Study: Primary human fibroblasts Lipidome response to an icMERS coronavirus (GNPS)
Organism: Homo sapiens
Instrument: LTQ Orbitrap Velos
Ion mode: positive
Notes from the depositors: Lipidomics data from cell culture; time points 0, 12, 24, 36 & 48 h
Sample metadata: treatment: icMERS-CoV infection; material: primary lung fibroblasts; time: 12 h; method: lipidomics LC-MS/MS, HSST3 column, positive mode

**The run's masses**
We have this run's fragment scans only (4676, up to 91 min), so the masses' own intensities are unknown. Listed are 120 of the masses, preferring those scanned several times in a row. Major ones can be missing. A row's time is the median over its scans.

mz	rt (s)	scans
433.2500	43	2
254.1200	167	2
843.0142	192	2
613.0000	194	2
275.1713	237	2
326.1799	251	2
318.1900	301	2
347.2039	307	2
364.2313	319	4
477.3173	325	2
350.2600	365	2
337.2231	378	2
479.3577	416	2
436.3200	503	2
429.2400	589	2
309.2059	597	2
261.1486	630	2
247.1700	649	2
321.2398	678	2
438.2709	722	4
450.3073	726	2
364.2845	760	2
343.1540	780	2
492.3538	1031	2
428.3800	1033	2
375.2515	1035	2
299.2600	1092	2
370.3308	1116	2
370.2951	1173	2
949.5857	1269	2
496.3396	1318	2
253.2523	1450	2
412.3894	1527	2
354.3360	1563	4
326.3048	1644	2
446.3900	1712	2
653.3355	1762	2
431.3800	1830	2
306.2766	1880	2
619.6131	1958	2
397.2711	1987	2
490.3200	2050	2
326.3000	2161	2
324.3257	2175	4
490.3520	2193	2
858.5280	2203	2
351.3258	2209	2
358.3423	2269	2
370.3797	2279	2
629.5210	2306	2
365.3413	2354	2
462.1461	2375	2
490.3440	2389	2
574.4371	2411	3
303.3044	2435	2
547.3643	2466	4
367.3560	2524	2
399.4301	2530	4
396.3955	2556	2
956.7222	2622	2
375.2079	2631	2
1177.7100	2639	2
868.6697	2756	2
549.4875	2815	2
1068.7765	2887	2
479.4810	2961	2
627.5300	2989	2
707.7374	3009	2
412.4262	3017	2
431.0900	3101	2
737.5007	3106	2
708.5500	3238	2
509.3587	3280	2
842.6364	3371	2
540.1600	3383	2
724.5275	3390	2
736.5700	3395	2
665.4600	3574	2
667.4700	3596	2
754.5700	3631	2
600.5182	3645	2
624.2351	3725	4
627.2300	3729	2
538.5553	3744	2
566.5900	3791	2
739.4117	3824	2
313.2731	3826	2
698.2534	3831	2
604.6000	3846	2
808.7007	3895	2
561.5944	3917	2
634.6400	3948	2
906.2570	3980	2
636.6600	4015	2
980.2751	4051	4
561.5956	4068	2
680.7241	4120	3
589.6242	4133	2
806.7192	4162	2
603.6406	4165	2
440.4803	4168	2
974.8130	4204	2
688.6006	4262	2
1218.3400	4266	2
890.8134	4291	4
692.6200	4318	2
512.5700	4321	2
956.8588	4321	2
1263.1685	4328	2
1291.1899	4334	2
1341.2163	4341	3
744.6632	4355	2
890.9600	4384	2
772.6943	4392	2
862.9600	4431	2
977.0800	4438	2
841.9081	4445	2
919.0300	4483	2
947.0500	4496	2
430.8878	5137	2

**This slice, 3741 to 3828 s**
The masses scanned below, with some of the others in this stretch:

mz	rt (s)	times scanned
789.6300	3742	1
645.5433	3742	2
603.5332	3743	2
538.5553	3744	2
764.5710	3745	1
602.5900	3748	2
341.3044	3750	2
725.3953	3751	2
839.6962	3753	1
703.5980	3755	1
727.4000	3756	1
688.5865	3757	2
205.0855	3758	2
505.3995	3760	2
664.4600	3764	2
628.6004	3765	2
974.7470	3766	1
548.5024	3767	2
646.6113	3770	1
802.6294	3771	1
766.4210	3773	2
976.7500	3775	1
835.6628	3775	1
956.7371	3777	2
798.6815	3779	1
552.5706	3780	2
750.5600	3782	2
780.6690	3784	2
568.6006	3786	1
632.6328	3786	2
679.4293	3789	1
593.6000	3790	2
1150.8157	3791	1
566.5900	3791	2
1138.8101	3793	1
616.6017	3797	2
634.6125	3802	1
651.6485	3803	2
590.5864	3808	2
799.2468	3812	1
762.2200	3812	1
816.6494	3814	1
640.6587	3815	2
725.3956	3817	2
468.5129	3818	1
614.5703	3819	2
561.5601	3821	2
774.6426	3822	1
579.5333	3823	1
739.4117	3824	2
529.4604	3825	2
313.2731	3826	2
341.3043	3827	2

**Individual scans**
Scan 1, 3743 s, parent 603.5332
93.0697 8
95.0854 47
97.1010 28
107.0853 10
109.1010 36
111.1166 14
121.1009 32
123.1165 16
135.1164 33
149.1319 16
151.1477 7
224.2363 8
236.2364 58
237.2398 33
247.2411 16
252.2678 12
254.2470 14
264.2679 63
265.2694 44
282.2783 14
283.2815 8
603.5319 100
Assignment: Composition C39H71O4+; not identified further. Confidence 0.94. Likely class: Glycerolipids.
Peak formulas, by exact mass: 93.0697 = C7H9+; 95.0854 = C7H11+; 97.1010 = C7H13+; 107.0853 = C8H11+; 109.1010 = C8H13+; 111.1166 = C8H15+; 121.1009 = C9H13+; 123.1165 = C9H15+; 135.1164 = C10H15+; 149.1319 = C11H17+; 151.1477 = C11H19+; 247.2411 = C18H31+; 603.5319 = C39H71O4+ precursor

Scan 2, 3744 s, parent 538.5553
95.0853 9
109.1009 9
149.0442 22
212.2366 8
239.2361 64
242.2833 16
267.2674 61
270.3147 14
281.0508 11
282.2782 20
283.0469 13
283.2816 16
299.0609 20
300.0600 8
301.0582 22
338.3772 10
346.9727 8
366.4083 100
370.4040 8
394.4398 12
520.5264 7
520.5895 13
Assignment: Small ions: 109.1009 C8H13+, 95.0853 C7H11+. No confident formula. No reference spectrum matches.

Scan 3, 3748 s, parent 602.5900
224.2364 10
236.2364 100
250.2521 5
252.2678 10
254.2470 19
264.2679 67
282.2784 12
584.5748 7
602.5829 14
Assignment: Ion C40H76NO2+, likely [M+H-H2O]+ of C40H77NO3; structure open. Confidence 0.98. Likely class: Sphingolipids.
Peak formulas, by exact mass: 224.2364 = C15H30N+; 236.2364 = C16H30N+; 250.2521 = C17H32N+; 252.2678 = C17H34N+; 254.2470 = C16H32NO+; 264.2679 = C18H34N+; 282.2784 = C18H36NO+; 584.5748 = C40H74NO+ (H2O lost); 602.5829 = C40H76NO2+ precursor

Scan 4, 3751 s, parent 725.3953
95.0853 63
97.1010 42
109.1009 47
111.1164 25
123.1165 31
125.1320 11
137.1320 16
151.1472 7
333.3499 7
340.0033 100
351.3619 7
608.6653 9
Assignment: Small ions: 137.1320 C10H17+, 125.1320 C9H17+, 123.1165 C9H15+, 111.1164 C8H15+, 109.1009 C8H13+, 97.1010 C7H13+, 95.0853 C7H11+. No confident formula. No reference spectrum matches.

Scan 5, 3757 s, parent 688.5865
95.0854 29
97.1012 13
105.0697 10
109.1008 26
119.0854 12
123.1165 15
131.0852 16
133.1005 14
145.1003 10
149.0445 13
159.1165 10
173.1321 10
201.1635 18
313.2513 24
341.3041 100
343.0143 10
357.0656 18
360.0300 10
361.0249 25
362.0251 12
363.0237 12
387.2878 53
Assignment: Lipid: DG 18:0_22:5 (C43H74O5, [M+NH4]+).
Peak formulas, by exact mass: 95.0854 = C7H11+; 97.1012 = C7H13+; 105.0697 = C8H9+; 109.1008 = C8H13+; 119.0854 = C9H11+; 123.1165 = C9H15+; 131.0852 = C10H11+; 133.1005 = C10H13+; 145.1003 = C11H13+; 149.0445 = C5H9O5+; 159.1165 = C12H15+; 173.1321 = C13H17+; 201.1635 = C15H21+; 313.2513 = C22H33O+; 341.3041 = C21H41O3+; 387.2878 = C25H39O3+

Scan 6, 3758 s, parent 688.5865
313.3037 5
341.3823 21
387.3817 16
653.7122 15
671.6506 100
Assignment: Composition C43H78NO5+; not identified further. This scan alone may not settle the call. Much of the strong signal is not assigned to this ion.

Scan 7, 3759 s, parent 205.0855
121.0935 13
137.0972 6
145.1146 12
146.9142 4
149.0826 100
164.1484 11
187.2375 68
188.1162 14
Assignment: Composition C12H13O3+; not identified further. This scan alone may not settle the call. Much of the strong signal is not assigned to this ion.

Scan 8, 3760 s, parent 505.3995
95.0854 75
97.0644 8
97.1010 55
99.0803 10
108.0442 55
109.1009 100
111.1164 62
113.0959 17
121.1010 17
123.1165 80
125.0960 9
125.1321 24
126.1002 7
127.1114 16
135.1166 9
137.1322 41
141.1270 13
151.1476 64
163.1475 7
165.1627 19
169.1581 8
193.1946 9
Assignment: Tentative formulas, best first: C30H53N2O4+, score 0.60; C35H53O2+, score 0.13. Top candidate: [M+H]+ of C30H52N2O4. Under C30H53N2O4+: assigned product ions: 193.1946 C14H25+, 169.1581 C11H21O+, 165.1627 C12H21+, 163.1475 C12H19+, 151.1476 C11H19+, 141.1270 C9H17O+, 137.1322 C10H17+, 135.1166 C10H15+, 127.1114 C8H15O+, 125.1321 C9H17+, 125.0960 C8H13O+, 123.1165 C9H15+, 121.1010 C9H13+, 113.0959 C7H13O+, 111.1164 C8H15+, 109.1009 C8H13+, 108.0442 C6H6NO+, 99.0803 C6H11O+, 97.1010 C7H13+, 97.0644 C6H9O+, 95.0854 C7H11+. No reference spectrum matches.

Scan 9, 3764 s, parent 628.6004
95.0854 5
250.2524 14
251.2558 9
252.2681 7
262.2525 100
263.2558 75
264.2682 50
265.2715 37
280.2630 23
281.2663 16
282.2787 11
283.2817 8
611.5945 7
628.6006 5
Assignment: ceramide; Cer 42:3;O2; C42H79NO3; [M+H-H2O]+.
Peak formulas, by exact mass: 95.0854 = C7H11+; 250.2524 = C17H32N+; 252.2681 = C17H34N+; 262.2525 = C18H32N+; 264.2682 = C18H34N+; 280.2630 = C18H34NO+; 282.2787 = C18H36NO+; 628.6006 = C42H78NO2+ precursor

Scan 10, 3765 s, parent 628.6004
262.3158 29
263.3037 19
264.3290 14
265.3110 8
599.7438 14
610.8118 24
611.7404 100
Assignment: Composition C42H78NO2+; not identified further. This scan alone may not settle the call. Much of the strong signal is not assigned to this ion.

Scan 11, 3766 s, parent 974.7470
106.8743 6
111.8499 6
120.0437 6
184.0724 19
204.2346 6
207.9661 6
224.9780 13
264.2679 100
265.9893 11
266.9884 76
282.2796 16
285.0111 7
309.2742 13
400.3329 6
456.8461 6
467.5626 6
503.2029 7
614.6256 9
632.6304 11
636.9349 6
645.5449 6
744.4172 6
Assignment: Ion C54H104NO13+, likely [M+H]+ of C54H103NO13; structure open. Confidence 0.93. Likely class: Sphingolipids.
Chance of each structure for C54H103NO13 [M+H]+: CCCCCCCCCCCCCC=CC(O)C(COC1OC(CO)C(O)C(O)C1OC1OC(CO)C(O)C(O)C1O)NC(=O)CCCCCCCCCCCCCCCCCCCCCCC: 0.13; CCCCCCCCCCCCCC=CC(O)C(COC1OC(CO)C(O)C(OC2OC(CO)C(O)C(O)C2O)C1O)NC(=O)CCCCCCCCCCCCCCCCCCCCCCC: 0.12; other: 0.75
Peak formulas, by exact mass: 120.0437 = C7H6NO+; 264.2679 = C18H34N+; 265.9893 = C7H6O11+•; 282.2796 = C18H36NO+; 614.6256 = C42H80NO+; 632.6304 = C42H82NO2+

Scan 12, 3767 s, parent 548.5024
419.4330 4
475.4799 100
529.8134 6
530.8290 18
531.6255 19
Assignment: Likely inorganic or metal-containing ion. Confidence 0.80.

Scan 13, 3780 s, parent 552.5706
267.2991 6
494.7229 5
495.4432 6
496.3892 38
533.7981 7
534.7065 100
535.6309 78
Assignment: Tentative composition C36H74NO2+.

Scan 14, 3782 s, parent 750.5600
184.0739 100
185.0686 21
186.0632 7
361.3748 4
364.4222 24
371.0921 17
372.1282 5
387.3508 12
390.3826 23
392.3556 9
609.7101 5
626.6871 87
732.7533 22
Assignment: Tentatively the lipid PS O-34:0 (C40H80NO9P, [M+H]+). Confidence 0.64.
Peak formulas, by exact mass: 185.0686 = C8H11NO4+•; 387.3508 = C26H45NO+•

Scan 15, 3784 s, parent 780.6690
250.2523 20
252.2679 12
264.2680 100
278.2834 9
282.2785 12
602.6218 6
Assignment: Ion C47H90NO7+, likely [M+H-H2O]+ of C47H91NO8; structure open. Confidence 0.99. Likely class: Sphingolipids.
Peak formulas, by exact mass: 250.2523 = C17H32N+; 252.2679 = C17H34N+; 264.2680 = C18H34N+; 278.2834 = C19H36N+; 282.2785 = C18H36NO+; 602.6218 = C41H80NO+ (C6H10O6 lost)

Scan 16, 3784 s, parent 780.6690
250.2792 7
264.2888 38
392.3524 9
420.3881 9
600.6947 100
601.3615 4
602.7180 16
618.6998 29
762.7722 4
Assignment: Composition C47H90NO7+; not identified further. This scan alone may not settle the call. Much of the strong signal is not assigned to this ion.

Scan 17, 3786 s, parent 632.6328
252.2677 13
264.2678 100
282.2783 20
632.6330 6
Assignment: Fragments are those of a ceramide. Mass fits Cer 18:1;O2/24:0, C42H83NO3, as [M+H-H2O]+.
Peak formulas, by exact mass: 252.2677 = C17H34N+; 264.2678 = C18H34N+; 282.2783 = C18H36NO+; 632.6330 = C42H82NO2+ precursor

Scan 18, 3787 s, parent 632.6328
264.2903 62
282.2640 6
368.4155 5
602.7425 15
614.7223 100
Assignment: Composition C42H82NO2+; not identified further. This scan alone may not settle the call. Much of the strong signal is not assigned to this ion.

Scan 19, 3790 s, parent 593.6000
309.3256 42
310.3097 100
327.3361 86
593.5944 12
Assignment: [M+H]+ of C38H76N2O2; a weak lead is CCCCCCCCCCCCCCCCCC(=O)NCCNC(=O)CCCCCCCCCCCCCCCCC or something close to it. Confidence 0.52. Likely class: Fatty Acyls.
Chance of each structure for C38H76N2O2 [M+H]+: CCCCCCCCCCCCCCCCCC(=O)NCCNC(=O)CCCCCCCCCCCCCCCCC: 0.44; other: 0.56
Peak formulas, by exact mass: 309.3256 = C20H41N2+; 310.3097 = C20H40NO+; 327.3361 = C20H43N2O+; 593.5944 = C38H77N2O2+ precursor

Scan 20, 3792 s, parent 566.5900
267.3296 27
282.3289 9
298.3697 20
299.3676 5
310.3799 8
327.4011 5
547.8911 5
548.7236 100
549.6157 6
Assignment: Likely inorganic or metal-containing ion. Confidence 0.80.

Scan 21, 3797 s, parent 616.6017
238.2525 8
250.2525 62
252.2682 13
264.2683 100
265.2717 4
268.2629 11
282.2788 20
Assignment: Level 3: Cer 41:2;O2 | C41H79NO3 | [M+H-H2O]+.
Peak formulas, by exact mass: 238.2525 = C16H32N+; 250.2525 = C17H32N+; 252.2682 = C17H34N+; 264.2683 = C18H34N+; 268.2629 = C17H34NO+; 282.2788 = C18H36NO+

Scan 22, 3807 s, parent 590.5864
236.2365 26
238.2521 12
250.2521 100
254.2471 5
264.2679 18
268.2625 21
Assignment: Composition C39H76NO2+; not identified further. Confidence 0.99. Likely class: Sphingolipids.
Peak formulas, by exact mass: 236.2365 = C16H30N+; 238.2521 = C16H32N+; 250.2521 = C17H32N+; 254.2471 = C16H32NO+; 264.2679 = C18H34N+; 268.2625 = C17H34NO+

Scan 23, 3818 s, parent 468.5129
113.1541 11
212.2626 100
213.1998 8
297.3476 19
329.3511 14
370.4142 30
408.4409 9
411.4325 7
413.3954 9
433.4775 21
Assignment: Tentative composition C31H66NO+.

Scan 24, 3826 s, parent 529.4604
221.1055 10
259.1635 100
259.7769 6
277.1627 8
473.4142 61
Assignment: Composition C35H61O3+; not identified further. This scan alone may not settle the call. Much of the strong signal is not assigned to this ion.

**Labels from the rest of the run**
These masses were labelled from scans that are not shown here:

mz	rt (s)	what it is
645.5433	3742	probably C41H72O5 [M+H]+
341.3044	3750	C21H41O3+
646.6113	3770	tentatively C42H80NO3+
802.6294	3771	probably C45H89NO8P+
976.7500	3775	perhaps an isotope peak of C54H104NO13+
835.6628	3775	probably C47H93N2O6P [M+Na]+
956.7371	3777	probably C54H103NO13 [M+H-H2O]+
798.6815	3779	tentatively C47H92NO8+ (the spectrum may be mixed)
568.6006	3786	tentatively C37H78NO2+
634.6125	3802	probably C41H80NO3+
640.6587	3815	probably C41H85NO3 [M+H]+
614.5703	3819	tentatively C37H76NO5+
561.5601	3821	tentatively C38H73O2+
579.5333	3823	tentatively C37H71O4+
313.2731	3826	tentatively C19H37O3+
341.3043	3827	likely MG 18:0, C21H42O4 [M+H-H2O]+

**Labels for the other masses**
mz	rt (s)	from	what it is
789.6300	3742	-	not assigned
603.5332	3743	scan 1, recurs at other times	C39H71O4+ (perhaps background, or a peak's tail)
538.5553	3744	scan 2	not assigned
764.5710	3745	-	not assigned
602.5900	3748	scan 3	probably C40H77NO3 [M+H-H2O]+
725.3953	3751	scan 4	not assigned
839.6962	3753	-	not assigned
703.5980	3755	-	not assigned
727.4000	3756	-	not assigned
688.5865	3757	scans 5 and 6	DG 18:0_22:5, C43H74O5 [M+NH4]+
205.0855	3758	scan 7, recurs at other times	probably C12H13O3+ (the spectrum may be mixed) (perhaps background, or a peak's tail)
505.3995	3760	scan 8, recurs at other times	not assigned (perhaps background, or a peak's tail)
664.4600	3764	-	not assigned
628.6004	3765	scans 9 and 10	Cer 42:3;O2, C42H79NO3 [M+H-H2O]+
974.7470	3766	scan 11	probably C54H103NO13 [M+H]+
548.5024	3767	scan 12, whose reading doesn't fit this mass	not assigned
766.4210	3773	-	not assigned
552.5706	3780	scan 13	tentatively C36H74NO2+
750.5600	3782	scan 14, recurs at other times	tentatively PS O-34:0, C40H80NO9P [M+H]+ (perhaps background, or a peak's tail)
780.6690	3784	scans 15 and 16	probably C47H91NO8 [M+H-H2O]+
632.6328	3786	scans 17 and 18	Cer 18:1;O2/24:0, C42H83NO3 [M+H-H2O]+
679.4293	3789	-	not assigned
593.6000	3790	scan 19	tentatively CCCCCCCCCCCCCCCCCC(=O)NCCNC(=O)CCCCCCCCCCCCCCCCC or an isomer, C38H76N2O2 [M+H]+, usually a lab contaminant
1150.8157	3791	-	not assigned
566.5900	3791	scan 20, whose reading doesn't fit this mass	not assigned
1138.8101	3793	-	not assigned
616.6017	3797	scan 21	Cer 41:2;O2, C41H79NO3 [M+H-H2O]+
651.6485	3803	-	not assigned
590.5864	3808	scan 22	C39H76NO2+
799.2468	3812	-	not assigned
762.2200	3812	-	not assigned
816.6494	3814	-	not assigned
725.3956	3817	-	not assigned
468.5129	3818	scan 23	tentatively C31H66NO+
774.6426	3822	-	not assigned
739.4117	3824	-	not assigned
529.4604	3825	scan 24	probably C35H61O3+ (the spectrum may be mixed)